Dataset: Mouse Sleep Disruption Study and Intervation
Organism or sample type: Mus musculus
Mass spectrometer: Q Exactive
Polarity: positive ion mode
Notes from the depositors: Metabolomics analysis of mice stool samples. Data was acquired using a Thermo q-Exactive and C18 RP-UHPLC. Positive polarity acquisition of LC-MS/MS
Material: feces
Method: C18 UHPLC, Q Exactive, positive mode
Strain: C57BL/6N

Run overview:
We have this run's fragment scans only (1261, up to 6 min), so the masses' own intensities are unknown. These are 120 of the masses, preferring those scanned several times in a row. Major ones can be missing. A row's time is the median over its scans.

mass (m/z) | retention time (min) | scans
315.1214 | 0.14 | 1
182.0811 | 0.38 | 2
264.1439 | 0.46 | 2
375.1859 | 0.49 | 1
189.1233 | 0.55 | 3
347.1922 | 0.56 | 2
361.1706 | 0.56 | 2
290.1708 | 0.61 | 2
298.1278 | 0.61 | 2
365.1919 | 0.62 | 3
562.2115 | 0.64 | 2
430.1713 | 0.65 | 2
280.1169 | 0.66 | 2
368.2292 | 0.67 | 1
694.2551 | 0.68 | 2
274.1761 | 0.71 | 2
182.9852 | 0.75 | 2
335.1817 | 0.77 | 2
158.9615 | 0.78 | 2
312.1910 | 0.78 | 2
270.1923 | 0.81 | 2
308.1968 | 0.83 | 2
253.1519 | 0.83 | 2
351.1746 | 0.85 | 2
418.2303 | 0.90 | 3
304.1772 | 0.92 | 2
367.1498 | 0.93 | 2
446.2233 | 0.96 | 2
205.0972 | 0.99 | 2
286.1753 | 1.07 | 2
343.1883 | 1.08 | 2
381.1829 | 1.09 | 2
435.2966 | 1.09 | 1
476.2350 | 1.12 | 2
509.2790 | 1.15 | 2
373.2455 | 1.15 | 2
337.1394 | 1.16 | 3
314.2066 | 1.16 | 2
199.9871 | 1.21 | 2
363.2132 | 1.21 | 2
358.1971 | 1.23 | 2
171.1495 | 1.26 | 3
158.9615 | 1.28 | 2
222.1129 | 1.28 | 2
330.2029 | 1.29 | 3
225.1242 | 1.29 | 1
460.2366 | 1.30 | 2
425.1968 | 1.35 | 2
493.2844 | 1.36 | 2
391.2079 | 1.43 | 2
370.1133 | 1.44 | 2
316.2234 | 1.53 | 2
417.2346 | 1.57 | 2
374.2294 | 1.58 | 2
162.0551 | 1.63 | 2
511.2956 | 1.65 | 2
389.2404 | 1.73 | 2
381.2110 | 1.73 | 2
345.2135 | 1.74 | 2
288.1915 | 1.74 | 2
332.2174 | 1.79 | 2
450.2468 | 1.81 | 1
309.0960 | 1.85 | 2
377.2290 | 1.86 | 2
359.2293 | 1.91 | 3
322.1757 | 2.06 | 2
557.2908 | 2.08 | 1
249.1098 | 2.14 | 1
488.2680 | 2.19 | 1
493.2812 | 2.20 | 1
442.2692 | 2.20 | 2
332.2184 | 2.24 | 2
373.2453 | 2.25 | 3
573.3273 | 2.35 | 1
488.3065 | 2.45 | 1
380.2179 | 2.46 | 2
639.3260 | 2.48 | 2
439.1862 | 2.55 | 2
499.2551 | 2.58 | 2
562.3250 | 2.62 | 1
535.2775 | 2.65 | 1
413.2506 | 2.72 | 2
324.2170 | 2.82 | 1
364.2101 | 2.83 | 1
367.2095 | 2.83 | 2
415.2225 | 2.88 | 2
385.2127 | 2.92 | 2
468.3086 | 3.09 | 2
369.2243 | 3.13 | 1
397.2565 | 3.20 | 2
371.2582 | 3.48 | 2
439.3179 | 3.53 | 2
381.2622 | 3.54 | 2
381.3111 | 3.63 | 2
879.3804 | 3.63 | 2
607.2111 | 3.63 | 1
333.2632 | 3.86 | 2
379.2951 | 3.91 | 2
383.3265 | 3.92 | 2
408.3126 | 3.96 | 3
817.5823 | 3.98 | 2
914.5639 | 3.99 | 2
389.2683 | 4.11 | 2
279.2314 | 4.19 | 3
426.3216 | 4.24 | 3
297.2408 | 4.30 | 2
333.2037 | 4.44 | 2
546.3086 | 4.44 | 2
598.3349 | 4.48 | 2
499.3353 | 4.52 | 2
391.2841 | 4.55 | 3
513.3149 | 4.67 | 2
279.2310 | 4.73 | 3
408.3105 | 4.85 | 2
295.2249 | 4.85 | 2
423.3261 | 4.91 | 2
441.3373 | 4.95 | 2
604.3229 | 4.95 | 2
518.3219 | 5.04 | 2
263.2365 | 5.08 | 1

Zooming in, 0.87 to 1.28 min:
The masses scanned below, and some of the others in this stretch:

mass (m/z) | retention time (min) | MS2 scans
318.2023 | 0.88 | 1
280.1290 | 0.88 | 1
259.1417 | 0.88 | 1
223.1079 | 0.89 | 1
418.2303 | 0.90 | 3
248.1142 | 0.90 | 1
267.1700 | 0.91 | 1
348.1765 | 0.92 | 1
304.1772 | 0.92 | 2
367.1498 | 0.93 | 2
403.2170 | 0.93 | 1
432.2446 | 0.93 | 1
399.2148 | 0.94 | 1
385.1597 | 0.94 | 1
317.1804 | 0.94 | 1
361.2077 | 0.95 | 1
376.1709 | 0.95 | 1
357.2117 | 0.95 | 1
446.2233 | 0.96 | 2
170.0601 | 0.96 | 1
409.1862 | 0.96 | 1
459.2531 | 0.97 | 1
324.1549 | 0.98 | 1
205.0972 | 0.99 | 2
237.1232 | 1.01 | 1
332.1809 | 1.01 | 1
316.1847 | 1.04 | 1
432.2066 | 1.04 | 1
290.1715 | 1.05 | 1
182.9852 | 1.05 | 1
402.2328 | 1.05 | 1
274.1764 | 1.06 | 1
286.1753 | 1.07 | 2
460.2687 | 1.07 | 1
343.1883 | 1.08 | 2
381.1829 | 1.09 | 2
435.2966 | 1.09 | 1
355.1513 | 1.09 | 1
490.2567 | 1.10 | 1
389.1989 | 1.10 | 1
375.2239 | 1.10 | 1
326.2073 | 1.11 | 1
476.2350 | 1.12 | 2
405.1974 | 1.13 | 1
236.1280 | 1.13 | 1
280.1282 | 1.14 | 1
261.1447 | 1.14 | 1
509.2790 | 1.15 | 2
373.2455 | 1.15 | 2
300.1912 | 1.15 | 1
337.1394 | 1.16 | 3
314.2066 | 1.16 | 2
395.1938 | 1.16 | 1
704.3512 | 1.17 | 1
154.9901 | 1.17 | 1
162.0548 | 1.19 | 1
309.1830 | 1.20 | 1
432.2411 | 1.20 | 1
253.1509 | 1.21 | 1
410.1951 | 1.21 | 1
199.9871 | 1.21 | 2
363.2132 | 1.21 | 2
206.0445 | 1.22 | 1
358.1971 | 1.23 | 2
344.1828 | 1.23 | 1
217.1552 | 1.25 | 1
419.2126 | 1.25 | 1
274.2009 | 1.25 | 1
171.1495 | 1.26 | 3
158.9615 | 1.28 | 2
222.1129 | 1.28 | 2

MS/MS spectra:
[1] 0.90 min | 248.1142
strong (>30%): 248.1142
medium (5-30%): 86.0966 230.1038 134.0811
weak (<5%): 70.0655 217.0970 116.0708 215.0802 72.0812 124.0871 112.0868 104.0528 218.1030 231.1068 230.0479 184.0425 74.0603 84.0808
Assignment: Best ion formula, uncertain: C11H14N5O2+. This scan alone may not settle the call. Confidence 0.73.
Peak formulas, by exact mass:
- 248.1142 C11H14N5O2+ precursor
- 230.1038 C11H12N5O+ (loss of H2O)
- 218.1030 C10H12N5O+ (loss of CH2O)
- 217.0970 C10H11N5O+•
- 215.0802 C10H9N5O+•
- 124.0871 C6H10N3+ (loss of C5H4N2O2)
- 116.0708 C5H10NO2+ (loss of C6H4N4)
- 112.0868 C5H10N3+ (loss of C6H4N2O2)
- 84.0808 C5H10N+ (loss of C6H4N4O2)
- 74.0603 C3H8NO+ (loss of C8H6N4O)
- 72.0812 C4H10N+ (loss of C7H4N4O2)
- 70.0655 C4H8N+ (loss of C7H6N4O2)

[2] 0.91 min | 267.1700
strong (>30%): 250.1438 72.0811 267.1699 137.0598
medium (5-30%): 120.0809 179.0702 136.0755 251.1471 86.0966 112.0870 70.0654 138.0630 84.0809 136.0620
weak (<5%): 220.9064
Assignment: The ion is C14H23N2O3+. Confidence 1.00. Class: Phenols.
Peak formulas, by exact mass:
- 267.1699 C14H23N2O3+ precursor
- 250.1438 C14H20NO3+ (loss of NH3)
- 179.0702 C10H11O3+ (loss of C4H12N2)
- 137.0598 C8H9O2+ (loss of C6H14N2O)
- 136.0755 C8H10NO+ (loss of C6H13NO2)
- 86.0966 C5H12N+ (loss of C9H11NO3)
- 84.0809 C5H10N+ (loss of C9H13NO3)
- 72.0811 C4H10N+ (loss of C10H13NO3)
- 70.0654 C4H8N+ (loss of C10H15NO3)

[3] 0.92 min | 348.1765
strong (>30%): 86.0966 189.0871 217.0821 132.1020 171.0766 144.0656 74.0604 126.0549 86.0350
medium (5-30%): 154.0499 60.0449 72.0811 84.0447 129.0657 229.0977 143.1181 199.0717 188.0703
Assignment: C14H26N3O7+; most likely C14H25N3O7 as [M+H]+. No structure assigned. Confidence 0.97.
Peak formulas, by exact mass:
- 229.0977 C13H13N2O2+
- 217.0821 C8H13N2O5+ (loss of C6H13NO2)
- 199.0717 C8H11N2O4+ (loss of C6H15NO3)
- 189.0871 C7H13N2O4+ (loss of C7H13NO3)
- 188.0703 C11H10NO2+
- 171.0766 C7H11N2O3+ (loss of C7H15NO4)
- 154.0499 C7H8NO3+ (loss of C7H18N2O4)
- 144.0656 C6H10NO3+
- 143.1181 C7H15N2O+
- 132.1020 C6H14NO2+
- 129.0657 C5H9N2O2+
- 126.0549 C6H8NO2+
- 86.0966 C5H12N+
- 84.0447 C4H6NO+
- 74.0604 C3H8NO+
- 72.0811 C4H10N+
- 60.0449 C2H6NO+

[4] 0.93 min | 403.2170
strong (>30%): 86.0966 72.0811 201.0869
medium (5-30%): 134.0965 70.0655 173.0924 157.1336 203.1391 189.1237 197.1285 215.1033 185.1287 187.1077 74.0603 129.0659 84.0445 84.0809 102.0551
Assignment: C17H31N4O7+; most likely C17H30N4O7 as [M+H]+. No structure assigned. Confidence 0.94.
Peak formulas, by exact mass:
- 215.1033 C9H15N2O4+ (loss of C8H16N2O3)
- 203.1391 C9H19N2O3+
- 201.0869 C8H13N2O4+
- 197.1285 C10H17N2O2+
- 189.1237 C8H17N2O3+
- 187.1077 C8H15N2O3+
- 185.1287 C9H17N2O2+
- 173.0924 C7H13N2O3+
- 157.1336 C8H17N2O+
- 134.0965 C9H12N+
- 129.0659 C5H9N2O2+
- 102.0551 C4H8NO2+
- 86.0966 C5H12N+
- 84.0809 C5H10N+
- 84.0445 C4H6NO+
- 74.0603 C3H8NO+
- 72.0811 C4H10N+
- 70.0655 C4H8N+

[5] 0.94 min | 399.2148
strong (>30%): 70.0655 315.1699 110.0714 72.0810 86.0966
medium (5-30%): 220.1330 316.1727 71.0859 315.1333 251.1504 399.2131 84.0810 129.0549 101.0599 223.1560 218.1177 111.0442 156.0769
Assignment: Best ion formula, uncertain: C19H31N2O7+. Confidence 0.54.
Peak formulas, by exact mass:
- 399.2131 C19H31N2O7+ precursor
- 315.1699 C18H23N2O3+
- 315.1333 C17H19N2O4+
- 251.1504 C11H23O6+ (loss of C8H8N2O)
- 223.1560 C13H21NO2+•
- 220.1330 C13H18NO2+ (loss of C6H13NO5)
- 218.1177 C13H16NO2+ (loss of C6H15NO5)
- 129.0549 C6H9O3+
- 111.0442 C6H7O2+
- 101.0599 C5H9O2+
- 86.0966 C5H12N+
- 84.0810 C5H10N+
- 72.0810 C4H10N+
- 71.0859 C5H11+
- 70.0655 C4H8N+

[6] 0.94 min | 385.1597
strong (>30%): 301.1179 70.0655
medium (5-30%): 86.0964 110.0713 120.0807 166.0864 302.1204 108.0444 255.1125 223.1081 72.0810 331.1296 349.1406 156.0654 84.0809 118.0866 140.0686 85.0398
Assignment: C17H25N2O8+; most likely C17H24N2O8 as [M+H]+. No structure assigned. Confidence 0.94. Class: Carboxylic acids and derivatives.
Peak formulas, by exact mass:
- 349.1406 C17H21N2O6+ (loss of 2 H2O)
- 331.1296 C17H19N2O5+ (loss of 3 H2O)
- 301.1179 C16H17N2O4+
- 255.1125 C15H15N2O2+
- 223.1081 C11H15N2O3+ (loss of C6H10O5)
- 166.0864 C9H12NO2+
- 156.0654 C7H10NO3+
- 118.0866 C5H12NO2+
- 108.0444 C6H6NO+
- 86.0964 C5H12N+
- 85.0398 C3H5N2O+
- 84.0809 C5H10N+
- 72.0810 C4H10N+
- 70.0655 C4H8N+
Candidates for C17H24N2O8 [M+H]+, with the chance of each:
- O=C(CNCC(=O)C(O)C(O)C(O)CO)NC(Cc1ccccc1)C(=O)O (in silico) (0.09)
- O=C(CNCC1(O)OC(CO)C(O)C1O)NC(Cc1ccccc1)C(=O)O (in silico) (0.06)
- other (0.85)

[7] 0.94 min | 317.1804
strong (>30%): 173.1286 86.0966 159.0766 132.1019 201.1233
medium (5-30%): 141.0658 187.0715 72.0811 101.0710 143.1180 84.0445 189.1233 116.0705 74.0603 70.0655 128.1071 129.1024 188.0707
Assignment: C13H25N4O5+; most likely C13H24N4O5 as [M+H]+. No structure assigned. Confidence 0.99.
Peak formulas, by exact mass:
- 201.1233 C9H17N2O3+ (loss of C4H8N2O2)
- 189.1233 C8H17N2O3+ (loss of C5H8N2O2)
- 188.0707 C11H10NO2+
- 187.0715 C7H11N2O4+ (loss of C6H14N2O)
- 173.1286 C8H17N2O2+ (loss of C5H8N2O3)
- 159.0766 C6H11N2O3+ (loss of C7H14N2O2)
- 143.1180 C7H15N2O+ (loss of C6H10N2O4)
- 141.0658 C6H9N2O2+ (loss of C7H16N2O3)
- 132.1019 C6H14NO2+ (loss of C7H11N3O3)
- 129.1024 C6H13N2O+ (loss of C7H12N2O4)
- 128.1071 C7H14NO+ (loss of C6H11N3O4)
- 116.0705 C5H10NO2+
- 101.0710 C4H9N2O+
- 86.0966 C5H12N+
- 84.0445 C4H6NO+
- 74.0603 C3H8NO+
- 72.0811 C4H10N+
- 70.0655 C4H8N+
Candidates for C13H24N4O5 [M+H]+, with the chance of each:
- Gln-Gly-Leu, CC(C)CC(NC(=O)CNC(=O)C(N)CCC(N)=O)C(=O)O (0.05)
- Gln-Gly-Ile, CCC(C)C(NC(=O)CNC(=O)C(N)CCC(N)=O)C(=O)O (0.05)
- other (0.90)

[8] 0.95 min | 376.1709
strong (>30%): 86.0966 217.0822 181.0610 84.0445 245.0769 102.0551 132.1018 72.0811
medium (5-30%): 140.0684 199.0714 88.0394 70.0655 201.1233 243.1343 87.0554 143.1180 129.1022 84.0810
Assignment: C15H26N3O8+; most likely C15H25N3O8 as [M+H]+. No structure assigned. Confidence 0.94. Class: Polypeptides.
Peak formulas, by exact mass:
- 245.0769 C9H13N2O6+ (loss of C6H13NO2)
- 243.1343 C11H19N2O4+ (loss of C4H7NO4)
- 217.0822 C8H13N2O5+ (loss of C7H13NO3)
- 201.1233 C9H17N2O3+ (loss of C6H9NO5)
- 199.0714 C8H11N2O4+ (loss of C7H15NO4)
- 181.0610 C8H9N2O3+ (loss of C7H17NO5)
- 143.1180 C7H15N2O+
- 132.1018 C6H14NO2+
- 129.1022 C6H13N2O+
- 102.0551 C4H8NO2+
- 88.0394 C3H6NO2+
- 87.0554 C3H7N2O+
- 86.0966 C5H12N+
- 84.0810 C5H10N+
- 84.0445 C4H6NO+
- 72.0811 C4H10N+
- 70.0655 C4H8N+
Candidates for C15H25N3O8 [M+H]+, with the chance of each:
- Asp-Glu-Leu, CC(C)CC(NC(=O)C(CCC(=O)O)NC(=O)C(N)CC(=O)O)C(=O)O (0.10)
- Asp-Glu-Ile, CCC(C)C(NC(=O)C(CCC(=O)O)NC(=O)C(N)CC(=O)O)C(=O)O (0.07)
- Glu-Asp-Ile, CCC(C)C(NC(=O)C(CC(=O)O)NC(=O)C(N)CCC(=O)O)C(=O)O (0.04)
- other (0.79)

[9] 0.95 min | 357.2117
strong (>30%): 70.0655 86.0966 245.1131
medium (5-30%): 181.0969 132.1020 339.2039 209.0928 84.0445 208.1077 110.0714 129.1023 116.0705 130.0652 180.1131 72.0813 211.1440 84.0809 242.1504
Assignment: C16H29N4O5+; most likely C16H28N4O5 as [M+H]+. No structure assigned. Confidence 0.99.
Peak formulas, by exact mass:
- 339.2039 C16H27N4O4+ (loss of H2O)
- 245.1131 C10H17N2O5+ (loss of C6H12N2)
- 242.1504 C11H20N3O3+ (loss of C5H9NO2)
- 211.1440 C11H19N2O2+ (loss of C5H10N2O3)
- 209.0928 C10H13N2O3+ (loss of C6H16N2O2)
- 208.1077 C10H14N3O2+ (loss of C6H15NO3)
- 181.0969 C9H13N2O2+ (loss of C7H16N2O3)
- 180.1131 C9H14N3O+ (loss of C7H15NO4)
- 132.1020 C6H14NO2+
- 130.0652 C9H8N+
- 129.1023 C6H13N2O+
- 116.0705 C5H10NO2+
- 110.0714 C5H8N3+
- 86.0966 C5H12N+
- 84.0809 C5H10N+
- 84.0445 C4H6NO+
- 72.0813 C4H10N+
- 70.0655 C4H8N+

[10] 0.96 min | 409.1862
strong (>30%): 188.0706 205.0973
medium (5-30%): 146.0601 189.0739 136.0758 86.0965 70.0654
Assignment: The ion is C22H25N4O4+. Confidence 0.99. Class: Indoles and derivatives.
Peak formulas, by exact mass:
- 205.0973 C11H13N2O2+
- 188.0706 C11H10NO2+
- 146.0601 C9H8NO+
- 136.0758 C8H10NO+
- 86.0965 C5H12N+
- 70.0654 C4H8N+

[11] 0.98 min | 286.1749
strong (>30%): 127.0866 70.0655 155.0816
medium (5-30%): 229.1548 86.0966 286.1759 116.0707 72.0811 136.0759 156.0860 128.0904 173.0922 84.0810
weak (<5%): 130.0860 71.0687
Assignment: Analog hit: diprotin A | CCC(C)C(N)C(=O)N1CCCC1C(=O)NC(C(=O)O)C(C)CC | [M+H]+ | delta -56.0626 | -C4H8. So [M+H]+ of C13H23N3O4. The link is tentative.
Peak formulas, by exact mass:
- 286.1759 C13H24N3O4+ precursor
- 229.1548 C11H21N2O3+ (loss of C2H3NO)
- 173.0922 C7H13N2O3+ (loss of C6H11NO)
- 155.0816 C7H11N2O2+ (loss of C6H13NO2)
- 127.0866 C6H11N2O+ (loss of C7H13NO3)
- 116.0707 C5H10NO2+ (loss of C8H14N2O2)
- 86.0966 C5H12N+
- 84.0810 C5H10N+
- 72.0811 C4H10N+
- 70.0655 C4H8N+

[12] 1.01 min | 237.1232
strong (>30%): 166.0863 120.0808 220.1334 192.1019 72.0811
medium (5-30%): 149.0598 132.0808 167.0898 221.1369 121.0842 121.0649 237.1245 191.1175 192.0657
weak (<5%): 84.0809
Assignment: C12H17N2O3+; most likely C12H16N2O3 as [M+H]+. No structure assigned. Confidence 0.91. Class: Carboxylic acids and derivatives. This scan alone may not settle the call.
Peak formulas, by exact mass:
- 237.1245 C12H17N2O3+ precursor
- 192.1019 C11H14NO2+ (loss of CH3NO)
- 192.0657 C10H10NO3+ (loss of C2H7N)
- 191.1175 C11H15N2O+ (loss of CH2O2)
- 166.0863 C9H12NO2+ (loss of C3H5NO)
- 149.0598 C9H9O2+ (loss of C3H8N2O)
- 132.0808 C9H10N+ (loss of C3H7NO3)
- 121.0649 C8H9O+ (loss of C4H8N2O2)
- 84.0809 C5H10N+ (loss of C7H7NO3)
- 72.0811 C4H10N+ (loss of C8H7NO3)

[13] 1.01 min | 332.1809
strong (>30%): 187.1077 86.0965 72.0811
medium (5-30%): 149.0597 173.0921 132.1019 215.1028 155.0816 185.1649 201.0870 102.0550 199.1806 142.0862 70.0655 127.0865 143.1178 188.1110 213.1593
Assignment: C14H26N3O6+; most likely C14H25N3O6 as [M+H]+. No structure assigned. Confidence 0.99.
Peak formulas, by exact mass:
- 215.1028 C9H15N2O4+ (loss of C5H11NO2)
- 213.1593 C11H21N2O2+ (loss of C3H5NO4)
- 201.0870 C8H13N2O4+ (loss of C6H13NO2)
- 199.1806 C11H23N2O+ (loss of C3H3NO5)
- 187.1077 C8H15N2O3+ (loss of C6H11NO3)
- 185.1649 C10H21N2O+ (loss of C4H5NO5)
- 173.0921 C7H13N2O3+ (loss of C7H13NO3)
- 155.0816 C7H11N2O2+ (loss of C7H15NO4)
- 149.0597 C9H9O2+
- 143.1178 C7H15N2O+ (loss of C7H11NO5)
- 142.0862 C7H12NO2+ (loss of C7H14N2O4)
- 132.1019 C6H14NO2+
- 127.0865 C6H11N2O+
- 102.0550 C4H8NO2+
- 86.0965 C5H12N+
- 72.0811 C4H10N+
- 70.0655 C4H8N+

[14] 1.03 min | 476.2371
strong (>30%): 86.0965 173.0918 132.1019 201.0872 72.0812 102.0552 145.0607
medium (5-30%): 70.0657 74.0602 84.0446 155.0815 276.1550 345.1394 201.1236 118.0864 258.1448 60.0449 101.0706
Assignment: C19H34N5O9+; most likely C19H33N5O9 as [M+H]+. No structure assigned. Confidence 0.92. Class: Polypeptides.
Peak formulas, by exact mass:
- 345.1394 C13H21N4O7+ (loss of C6H13NO2)
- 276.1550 C11H22N3O5+
- 258.1448 C11H20N3O4+
- 201.1236 C9H17N2O3+
- 201.0872 C8H13N2O4+
- 173.0918 C7H13N2O3+
- 155.0815 C7H11N2O2+
- 145.0607 C5H9N2O3+
- 132.1019 C6H14NO2+
- 118.0864 C5H12NO2+
- 102.0552 C4H8NO2+
- 101.0706 C4H9N2O+
- 86.0965 C5H12N+
- 84.0446 C4H6NO+
- 74.0602 C3H8NO+
- 72.0812 C4H10N+
- 70.0657 C4H8N+
- 60.0449 C2H6NO+

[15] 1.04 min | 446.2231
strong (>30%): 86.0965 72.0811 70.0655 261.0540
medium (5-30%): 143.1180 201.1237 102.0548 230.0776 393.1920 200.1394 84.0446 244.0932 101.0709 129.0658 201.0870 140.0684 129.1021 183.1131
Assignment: The ion is C18H32N5O8+. Another ion of the same compound would help confirm this. Confidence 0.91.
Peak formulas, by exact mass:
- 244.0932 C9H14N3O5+
- 230.0776 C8H12N3O5+
- 201.1237 C9H17N2O3+
- 201.0870 C8H13N2O4+
- 200.1394 C9H18N3O2+
- 183.1131 C9H15N2O2+
- 143.1180 C7H15N2O+
- 140.0684 C5H8N4O+•
- 129.1021 C6H13N2O+
- 129.0658 C5H9N2O2+
- 102.0548 C4H8NO2+
- 101.0709 C4H9N2O+
- 86.0965 C5H12N+
- 84.0446 C4H6NO+
- 72.0811 C4H10N+
- 70.0655 C4H8N+

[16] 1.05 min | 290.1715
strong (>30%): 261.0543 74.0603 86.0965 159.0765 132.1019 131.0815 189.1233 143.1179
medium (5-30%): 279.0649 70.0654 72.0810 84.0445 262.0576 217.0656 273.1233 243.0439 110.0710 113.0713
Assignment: C12H24N3O5+; most likely C12H23N3O5 as [M+H]+. No structure assigned. Confidence 1.00.
Peak formulas, by exact mass:
- 189.1233 C8H17N2O3+ (loss of C4H7NO2)
- 159.0765 C6H11N2O3+ (loss of C6H13NO2)
- 143.1179 C7H15N2O+ (loss of C5H9NO4)
- 132.1019 C6H14NO2+ (loss of C6H10N2O3)
- 131.0815 C5H11N2O2+ (loss of C7H13NO3)
- 113.0713 C5H9N2O+ (loss of C7H15NO4)
- 110.0710 C5H8N3+ (loss of C7H16O5)
- 86.0965 C5H12N+
- 84.0445 C4H6NO+
- 74.0603 C3H8NO+
- 72.0810 C4H10N+
- 70.0654 C4H8N+

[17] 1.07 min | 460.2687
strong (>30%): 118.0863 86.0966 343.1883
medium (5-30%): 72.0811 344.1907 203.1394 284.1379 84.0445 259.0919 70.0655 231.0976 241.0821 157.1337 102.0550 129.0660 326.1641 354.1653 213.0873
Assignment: Fragments with one fitting formula: 118.0863 C5H12NO2+, 102.0550 C4H8NO2+, 86.0966 C5H12N+, 84.0445 C4H6NO+, 72.0811 C4H10N+, 70.0655 C4H8N+. Possible markers: 86.0966 (leucine or isoleucine immonium), 84.0445 (glutamate or glutamine fragment). No formula scored well. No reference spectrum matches.

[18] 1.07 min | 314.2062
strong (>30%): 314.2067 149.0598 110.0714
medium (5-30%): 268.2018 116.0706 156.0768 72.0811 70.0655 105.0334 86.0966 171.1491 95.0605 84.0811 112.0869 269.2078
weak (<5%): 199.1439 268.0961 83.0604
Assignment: C15H28N3O4+; most likely C15H27N3O4 as [M+H]+. No structure assigned. Confidence 0.96.
Peak formulas, by exact mass:
- 314.2067 C15H28N3O4+ precursor
- 268.2018 C14H26N3O2+ (loss of CH2O2)
- 199.1439 C10H19N2O2+ (loss of C5H9NO2)
- 171.1491 C9H19N2O+ (loss of C6H9NO3)
- 156.0768 C6H10N3O2+ (loss of C9H18O2)
- 149.0598 C9H9O2+
- 116.0706 C5H10NO2+ (loss of C10H18N2O2)
- 112.0869 C5H10N3+
- 110.0714 C5H8N3+
- 105.0334 C7H5O+
- 95.0605 C5H7N2+
- 86.0966 C5H12N+
- 84.0811 C5H10N+
- 83.0604 C4H7N2+
- 72.0811 C4H10N+
- 70.0655 C4H8N+
Candidates for C15H27N3O4 [M+H]+, with the chance of each:
- Val-Val-Pro, CC(C)C(N)C(=O)NC(C(=O)N1CCCC1C(=O)O)C(C)C (0.28)
- other (0.72)

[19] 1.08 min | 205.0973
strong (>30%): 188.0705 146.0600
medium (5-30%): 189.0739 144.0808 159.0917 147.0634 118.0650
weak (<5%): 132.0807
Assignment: [M+H]+ of Tryptophan (C11H12N2O2); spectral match. NC(Cc1c[nH]c2ccccc12)C(=O)O The spectrum does not separate it from O=C(O)CNCc1c[nH]c2ccccc12. Belongs to Organoheterocyclic compounds > Indoles and derivatives.
Peak formulas, by exact mass:
- 188.0705 C11H10NO2+ (loss of NH3)
- 159.0917 C10H11N2+ (loss of CH2O2)
- 146.0600 C9H8NO+ (loss of C2H5NO)
- 144.0808 C10H10N+ (loss of CH3NO2)
- 132.0807 C9H10N+ (loss of C2H3NO2)
- 118.0650 C8H8N+ (loss of C3H5NO2)

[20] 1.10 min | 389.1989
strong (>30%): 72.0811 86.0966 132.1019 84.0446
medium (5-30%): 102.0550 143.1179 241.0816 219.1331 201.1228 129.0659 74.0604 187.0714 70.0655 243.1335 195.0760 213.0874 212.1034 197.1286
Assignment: Fragments with one fitting formula: 129.0659 C5H9N2O2+, 102.0550 C4H8NO2+, 86.0966 C5H12N+, 84.0446 C4H6NO+, 74.0604 C3H8NO+, 72.0811 C4H10N+, 70.0655 C4H8N+. Possible markers: 86.0966 (leucine or isoleucine immonium), 84.0446 (glutamate or glutamine fragment). No formula scored well. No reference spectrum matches.

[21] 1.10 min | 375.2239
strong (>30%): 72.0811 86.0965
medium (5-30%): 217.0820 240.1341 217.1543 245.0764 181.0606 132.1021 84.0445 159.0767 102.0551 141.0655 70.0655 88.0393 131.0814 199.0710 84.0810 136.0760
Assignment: C16H31N4O6+; most likely C16H30N4O6 as [M+H]+. No structure assigned. Confidence 0.93.
Peak formulas, by exact mass:
- 245.0764 C9H13N2O6+ (loss of C7H18N2)
- 240.1341 C11H18N3O3+ (loss of C5H13NO3)
- 217.1543 C10H21N2O3+ (loss of C6H10N2O3)
- 217.0820 C8H13N2O5+ (loss of C8H18N2O)
- 199.0710 C8H11N2O4+ (loss of C8H20N2O2)
- 181.0606 C8H9N2O3+
- 159.0767 C6H11N2O3+
- 141.0655 C6H9N2O2+
- 136.0760 C8H10NO+
- 132.1021 C6H14NO2+
- 131.0814 C5H11N2O2+
- 102.0551 C4H8NO2+
- 88.0393 C3H6NO2+
- 86.0965 C5H12N+
- 84.0810 C5H10N+
- 84.0445 C4H6NO+
- 72.0811 C4H10N+
- 70.0655 C4H8N+

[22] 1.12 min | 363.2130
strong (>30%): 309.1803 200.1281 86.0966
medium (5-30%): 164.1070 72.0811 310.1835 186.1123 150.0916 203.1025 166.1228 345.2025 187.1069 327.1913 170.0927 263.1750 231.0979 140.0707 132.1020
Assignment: C16H31N2O7+; most likely C16H30N2O7 as [M+H]+. No structure assigned. Confidence 0.95.
Peak formulas, by exact mass:
- 345.2025 C16H29N2O6+ (loss of H2O)
- 327.1913 C16H27N2O5+ (loss of 2 H2O)
- 309.1803 C16H25N2O4+ (loss of 3 H2O)
- 263.1750 C15H23N2O2+
- 231.0979 C9H15N2O5+ (loss of C7H16O2)
- 203.1025 C8H15N2O4+ (loss of C8H16O3)
- 200.1281 C10H18NO3+ (loss of C6H13NO4)
- 187.1069 C8H15N2O3+ (loss of C8H16O4)
- 186.1123 C9H16NO3+ (loss of C7H15NO4)
- 166.1228 C10H16NO+ (loss of C6H15NO6)
- 164.1070 C10H14NO+
- 150.0916 C9H12NO+
- 140.0707 C7H10NO2+
- 132.1020 C6H14NO2+
- 86.0966 C5H12N+
- 72.0811 C4H10N+

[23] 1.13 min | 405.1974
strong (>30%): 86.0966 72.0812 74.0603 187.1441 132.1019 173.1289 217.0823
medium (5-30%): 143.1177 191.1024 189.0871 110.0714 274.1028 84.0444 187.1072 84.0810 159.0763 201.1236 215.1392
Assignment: C16H29N4O8+; most likely C16H28N4O8 as [M+H]+. No structure assigned. Confidence 0.94. Class: Polypeptides.
Peak formulas, by exact mass:
- 274.1028 C10H16N3O6+ (loss of C6H13NO2)
- 217.0823 C8H13N2O5+ (loss of C8H16N2O3)
- 215.1392 C10H19N2O3+ (loss of C6H10N2O5)
- 201.1236 C9H17N2O3+
- 191.1024 C7H15N2O4+
- 189.0871 C7H13N2O4+
- 187.1441 C9H19N2O2+
- 187.1072 C8H15N2O3+
- 173.1289 C8H17N2O2+
- 159.0763 C6H11N2O3+
- 143.1177 C7H15N2O+
- 132.1019 C6H14NO2+
- 110.0714 C5H8N3+
- 86.0966 C5H12N+
- 84.0810 C5H10N+
- 84.0444 C4H6NO+
- 74.0603 C3H8NO+
- 72.0812 C4H10N+

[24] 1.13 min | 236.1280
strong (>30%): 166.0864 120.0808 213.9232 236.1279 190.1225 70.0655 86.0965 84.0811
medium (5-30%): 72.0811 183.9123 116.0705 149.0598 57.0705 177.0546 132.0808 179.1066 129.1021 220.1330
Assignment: C13H18NO3+; most likely C13H17NO3 as [M+H]+. No structure assigned. Confidence 0.98.
Peak formulas, by exact mass:
- 236.1279 C13H18NO3+ precursor
- 190.1225 C12H16NO+ (loss of CH2O2)
- 179.1066 C11H15O2+ (loss of C2H3NO)
- 177.0546 C10H9O3+ (loss of C3H9N)
- 166.0864 C9H12NO2+ (loss of C4H6O)
- 149.0598 C9H9O2+ (loss of C4H9NO)
- 132.0808 C9H10N+ (loss of C4H8O3)
- 116.0705 C5H10NO2+ (loss of C8H8O)
- 86.0965 C5H12N+ (loss of C8H6O3)
- 84.0811 C5H10N+ (loss of C8H8O3)
- 72.0811 C4H10N+ (loss of C9H8O3)
- 70.0655 C4H8N+ (loss of C9H10O3)
- 57.0705 C4H9+ (loss of C9H9NO3)

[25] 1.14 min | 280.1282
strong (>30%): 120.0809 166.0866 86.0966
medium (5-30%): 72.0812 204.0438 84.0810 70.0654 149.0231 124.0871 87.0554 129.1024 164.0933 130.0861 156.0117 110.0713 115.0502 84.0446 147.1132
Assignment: C13H18N3O4+; most likely C13H17N3O4 as [M+H]+. No structure assigned. Confidence 0.95. Class: Carboxylic acids and derivatives.
Peak formulas, by exact mass:
- 166.0866 C9H12NO2+ (loss of C4H6N2O2)
- 149.0231 C8H5O3+ (loss of C5H13N3O)
- 130.0861 C6H12NO2+ (loss of C7H6N2O2)
- 129.1024 C6H13N2O+ (loss of C7H5NO3)
- 124.0871 C6H10N3+ (loss of C7H8O4)
- 115.0502 C4H7N2O2+ (loss of C9H11NO2)
- 110.0713 C5H8N3+ (loss of C8H10O4)
- 87.0554 C3H7N2O+ (loss of C10H11NO3)
- 86.0966 C5H12N+ (loss of C8H6N2O4)
- 84.0810 C5H10N+ (loss of C8H8N2O4)
- 84.0446 C4H6NO+ (loss of C9H12N2O3)
- 72.0812 C4H10N+
- 70.0654 C4H8N+
Candidates for C13H17N3O4 [M+H]+, with the chance of each:
- Gly-Gly-Phe, NCC(=O)NCC(=O)NC(Cc1ccccc1)C(=O)O (0.24)
- other (0.76)

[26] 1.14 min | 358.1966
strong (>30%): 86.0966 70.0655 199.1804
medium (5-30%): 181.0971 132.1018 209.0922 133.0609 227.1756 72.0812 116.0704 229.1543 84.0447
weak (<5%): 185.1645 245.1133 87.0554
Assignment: C16H28N3O6+; most likely C16H27N3O6 as [M+H]+. No structure assigned. Confidence 0.99. Class: Carboxylic acids and derivatives.
Peak formulas, by exact mass:
- 245.1133 C10H17N2O5+ (loss of C6H11NO)
- 229.1543 C11H21N2O3+ (loss of C5H7NO3)
- 227.1756 C12H23N2O2+ (loss of C4H5NO4)
- 209.0922 C10H13N2O3+ (loss of C6H15NO3)
- 199.1804 C11H23N2O+ (loss of C5H5NO5)
- 185.1645 C10H21N2O+ (loss of C6H7NO5)
- 181.0971 C9H13N2O2+ (loss of C7H15NO4)
- 133.0609 C4H9N2O3+
- 132.1018 C6H14NO2+
- 116.0704 C5H10NO2+
- 87.0554 C3H7N2O+
- 86.0966 C5H12N+
- 84.0447 C4H6NO+
- 72.0812 C4H10N+
- 70.0655 C4H8N+
Candidates for C16H27N3O6 [M+H]+, with the chance of each:
- Pro-Glu-Ile, CCC(C)C(NC(=O)C(CCC(=O)O)NC(=O)C1CCCN1)C(=O)O (0.12)
- Glu-Ile-Pro, CCC(C)C(NC(=O)C(N)CCC(=O)O)C(=O)N1CCCC1C(=O)O (0.03)
- other (0.85)

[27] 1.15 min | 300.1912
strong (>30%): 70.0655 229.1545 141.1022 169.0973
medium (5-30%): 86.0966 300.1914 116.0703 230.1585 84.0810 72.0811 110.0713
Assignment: Level 3: related to the [M+H]+ ion of diprotin A, CCC(C)C(N)C(=O)N1CCCC1C(=O)NC(C(=O)O)C(C)CC, with -C3H6 (-42.0470 Da). Ion C14H26N3O4+, neutral C14H25N3O4.
Peak formulas, by exact mass:
- 300.1914 C14H26N3O4+ precursor
- 229.1545 C11H21N2O3+ (loss of C3H5NO)
- 169.0973 C8H13N2O2+ (loss of C6H13NO2)
- 141.1022 C7H13N2O+ (loss of C7H13NO3)
- 116.0703 C5H10NO2+ (loss of C9H16N2O2)
- 86.0966 C5H12N+
- 84.0810 C5H10N+
- 72.0811 C4H10N+
- 70.0655 C4H8N+

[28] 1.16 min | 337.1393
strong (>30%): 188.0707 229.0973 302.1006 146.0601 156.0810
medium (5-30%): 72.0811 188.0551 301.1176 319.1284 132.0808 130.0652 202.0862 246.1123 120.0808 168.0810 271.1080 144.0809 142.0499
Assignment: C16H21N2O6+; most likely C16H20N2O6 as [M+H]+. No structure assigned. Confidence 0.93.
Peak formulas, by exact mass:
- 319.1284 C16H19N2O5+ (loss of H2O)
- 302.1006 C16H16NO5+ (loss of H2O + NH3)
- 301.1176 C16H17N2O4+ (loss of 2 H2O)
- 271.1080 C15H15N2O3+
- 246.1123 C14H16NO3+ (loss of C2H5NO3)
- 229.0973 C13H13N2O2+ (loss of C3H8O4)
- 202.0862 C12H12NO2+ (loss of C4H9NO4)
- 188.0707 C11H10NO2+ (loss of C5H11NO4)
- 188.0551 C7H10NO5+ (loss of C9H11NO)
- 168.0810 C12H10N+ (loss of C4H11NO6)
- 156.0810 C11H10N+ (loss of C5H11NO6)
- 146.0601 C9H8NO+ (loss of C7H13NO5)
- 144.0809 C10H10N+ (loss of C6H11NO6)
- 142.0499 C6H8NO3+ (loss of C10H13NO3)
- 132.0808 C9H10N+
- 130.0652 C9H8N+
- 72.0811 C4H10N+

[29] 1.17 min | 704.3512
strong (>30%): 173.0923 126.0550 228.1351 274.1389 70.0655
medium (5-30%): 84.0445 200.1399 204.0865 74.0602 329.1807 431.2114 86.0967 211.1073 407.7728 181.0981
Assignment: C29H50N7O13+; most likely C29H49N7O13 as [M+H]+. No structure assigned. Confidence 0.94. Class: Carboxylic acids and derivatives.
Peak formulas, by exact mass:
- 274.1389 C11H20N3O5+
- 228.1351 C10H18N3O3+
- 211.1073 C10H15N2O3+
- 204.0865 C8H14NO5+
- 200.1399 C9H18N3O2+
- 181.0981 C9H13N2O2+
- 173.0923 C7H13N2O3+
- 126.0550 C6H8NO2+
- 86.0967 C5H12N+
- 84.0445 C4H6NO+
- 74.0602 C3H8NO+
- 70.0655 C4H8N+

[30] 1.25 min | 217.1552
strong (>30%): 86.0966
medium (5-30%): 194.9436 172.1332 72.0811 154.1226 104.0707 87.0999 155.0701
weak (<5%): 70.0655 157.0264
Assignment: C10H21N2O3+; most likely C10H20N2O3 as [M+H]+. No structure assigned. Confidence 0.95. Class: Carboxylic acids and derivatives.
Peak formulas, by exact mass:
- 172.1332 C9H18NO2+ (loss of CH3NO)
- 154.1226 C9H16NO+ (loss of CH5NO2)
- 104.0707 C4H10NO2+ (loss of C6H11NO)
- 86.0966 C5H12N+ (loss of C5H9NO3)
- 72.0811 C4H10N+ (loss of C6H11NO3)
- 70.0655 C4H8N+ (loss of C6H13NO3)

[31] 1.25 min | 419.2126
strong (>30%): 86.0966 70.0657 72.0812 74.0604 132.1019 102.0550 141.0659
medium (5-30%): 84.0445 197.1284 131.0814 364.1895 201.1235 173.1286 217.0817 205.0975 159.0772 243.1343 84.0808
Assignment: C17H31N4O8+; most likely C17H30N4O8 as [M+H]+. No structure assigned. Confidence 0.96.
Peak formulas, by exact mass:
- 243.1343 C11H19N2O4+ (loss of C6H12N2O4)
- 217.0817 C8H13N2O5+
- 205.0975 C11H13N2O2+
- 201.1235 C9H17N2O3+
- 197.1284 C10H17N2O2+
- 173.1286 C8H17N2O2+
- 159.0772 C6H11N2O3+
- 141.0659 C6H9N2O2+
- 132.1019 C6H14NO2+
- 131.0814 C5H11N2O2+
- 102.0550 C4H8NO2+
- 86.0966 C5H12N+
- 84.0808 C5H10N+
- 84.0445 C4H6NO+
- 74.0604 C3H8NO+
- 72.0812 C4H10N+
- 70.0657 C4H8N+

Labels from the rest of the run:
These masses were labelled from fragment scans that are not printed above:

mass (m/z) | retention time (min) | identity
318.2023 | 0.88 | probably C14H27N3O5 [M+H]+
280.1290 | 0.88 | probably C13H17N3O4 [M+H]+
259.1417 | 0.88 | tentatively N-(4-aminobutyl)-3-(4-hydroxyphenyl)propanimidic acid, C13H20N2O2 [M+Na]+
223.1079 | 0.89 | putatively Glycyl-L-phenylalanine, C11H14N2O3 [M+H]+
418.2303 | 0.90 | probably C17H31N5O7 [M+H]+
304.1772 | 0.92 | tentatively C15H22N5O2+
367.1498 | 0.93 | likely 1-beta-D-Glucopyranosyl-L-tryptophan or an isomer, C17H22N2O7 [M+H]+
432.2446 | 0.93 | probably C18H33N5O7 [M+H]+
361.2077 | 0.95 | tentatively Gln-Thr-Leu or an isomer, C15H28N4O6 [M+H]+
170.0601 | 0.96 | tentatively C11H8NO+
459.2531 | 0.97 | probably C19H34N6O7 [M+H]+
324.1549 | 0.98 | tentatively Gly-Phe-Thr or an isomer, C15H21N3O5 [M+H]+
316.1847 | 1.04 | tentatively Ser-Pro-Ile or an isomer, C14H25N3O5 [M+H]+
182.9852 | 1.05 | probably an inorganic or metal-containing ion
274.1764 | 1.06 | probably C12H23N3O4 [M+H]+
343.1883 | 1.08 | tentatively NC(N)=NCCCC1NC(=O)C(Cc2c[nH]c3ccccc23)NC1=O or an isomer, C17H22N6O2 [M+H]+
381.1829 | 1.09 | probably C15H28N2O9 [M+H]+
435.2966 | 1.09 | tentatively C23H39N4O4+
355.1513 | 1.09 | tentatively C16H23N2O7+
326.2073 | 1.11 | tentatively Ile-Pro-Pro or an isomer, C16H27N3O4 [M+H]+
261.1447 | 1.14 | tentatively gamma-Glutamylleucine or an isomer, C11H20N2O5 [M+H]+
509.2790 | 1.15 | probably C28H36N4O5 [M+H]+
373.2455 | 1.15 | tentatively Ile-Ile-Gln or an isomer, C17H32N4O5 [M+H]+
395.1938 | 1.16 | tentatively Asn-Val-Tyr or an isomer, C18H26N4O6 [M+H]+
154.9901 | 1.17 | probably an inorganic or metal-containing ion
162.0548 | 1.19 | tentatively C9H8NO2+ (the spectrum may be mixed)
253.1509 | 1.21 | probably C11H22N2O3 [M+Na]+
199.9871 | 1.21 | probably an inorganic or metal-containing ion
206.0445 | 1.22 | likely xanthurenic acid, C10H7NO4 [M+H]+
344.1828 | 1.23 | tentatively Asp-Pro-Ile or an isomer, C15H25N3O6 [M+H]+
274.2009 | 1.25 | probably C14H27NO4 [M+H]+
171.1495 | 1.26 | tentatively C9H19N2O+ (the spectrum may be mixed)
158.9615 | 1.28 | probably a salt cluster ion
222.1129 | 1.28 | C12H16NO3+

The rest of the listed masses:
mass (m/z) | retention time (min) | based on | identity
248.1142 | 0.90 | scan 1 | tentatively C11H14N5O2+
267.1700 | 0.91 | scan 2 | C14H23N2O3+
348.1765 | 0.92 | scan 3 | probably C14H25N3O7 [M+H]+
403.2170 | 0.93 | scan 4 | probably C17H30N4O7 [M+H]+
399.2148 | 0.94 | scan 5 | tentatively C19H31N2O7+
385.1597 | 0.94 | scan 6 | probably C17H24N2O8 [M+H]+
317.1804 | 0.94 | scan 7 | probably C13H24N4O5 [M+H]+
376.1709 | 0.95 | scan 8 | probably C15H25N3O8 [M+H]+
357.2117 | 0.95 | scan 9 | probably C16H28N4O5 [M+H]+
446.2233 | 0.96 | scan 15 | probably C18H32N5O8+
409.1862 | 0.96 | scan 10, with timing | probably [2M+H]+ of the molecule that gives 205.0972 (putatively Tryptophan or an isomer)
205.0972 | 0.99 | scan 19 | putatively Tryptophan or an isomer, C11H12N2O2 [M+H]+
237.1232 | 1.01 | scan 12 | probably C12H16N2O3 [M+H]+
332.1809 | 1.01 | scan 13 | probably C14H25N3O6 [M+H]+
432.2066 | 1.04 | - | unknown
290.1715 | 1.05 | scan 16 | probably C12H23N3O5 [M+H]+
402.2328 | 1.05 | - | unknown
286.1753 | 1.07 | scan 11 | probably C13H23N3O4 [M+H]+
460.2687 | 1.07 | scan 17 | unknown
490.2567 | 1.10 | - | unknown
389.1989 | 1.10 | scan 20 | unknown
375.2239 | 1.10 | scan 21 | probably C16H30N4O6 [M+H]+
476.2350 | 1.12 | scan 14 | probably C19H33N5O9 [M+H]+
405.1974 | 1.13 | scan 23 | probably C16H28N4O8 [M+H]+
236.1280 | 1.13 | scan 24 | probably C13H17NO3 [M+H]+
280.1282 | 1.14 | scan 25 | probably C13H17N3O4 [M+H]+
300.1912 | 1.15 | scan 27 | probably C14H25N3O4 [M+H]+
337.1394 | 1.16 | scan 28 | probably C16H20N2O6 [M+H]+
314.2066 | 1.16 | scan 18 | probably C15H27N3O4 [M+H]+
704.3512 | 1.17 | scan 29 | probably C29H49N7O13 [M+H]+
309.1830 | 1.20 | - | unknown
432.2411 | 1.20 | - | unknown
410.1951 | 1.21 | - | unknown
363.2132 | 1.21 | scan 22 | probably C16H30N2O7 [M+H]+
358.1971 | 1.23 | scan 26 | probably C16H27N3O6 [M+H]+
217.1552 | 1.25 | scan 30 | probably C10H20N2O3 [M+H]+
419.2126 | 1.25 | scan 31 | probably C17H30N4O8 [M+H]+

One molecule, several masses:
- At 0.99 min, 2 masses probably come from one molecule, putatively Tryptophan or an isomer (C11H12N2O2): 205.0972 [M+H]+ and 409.1862 [2M+H]+.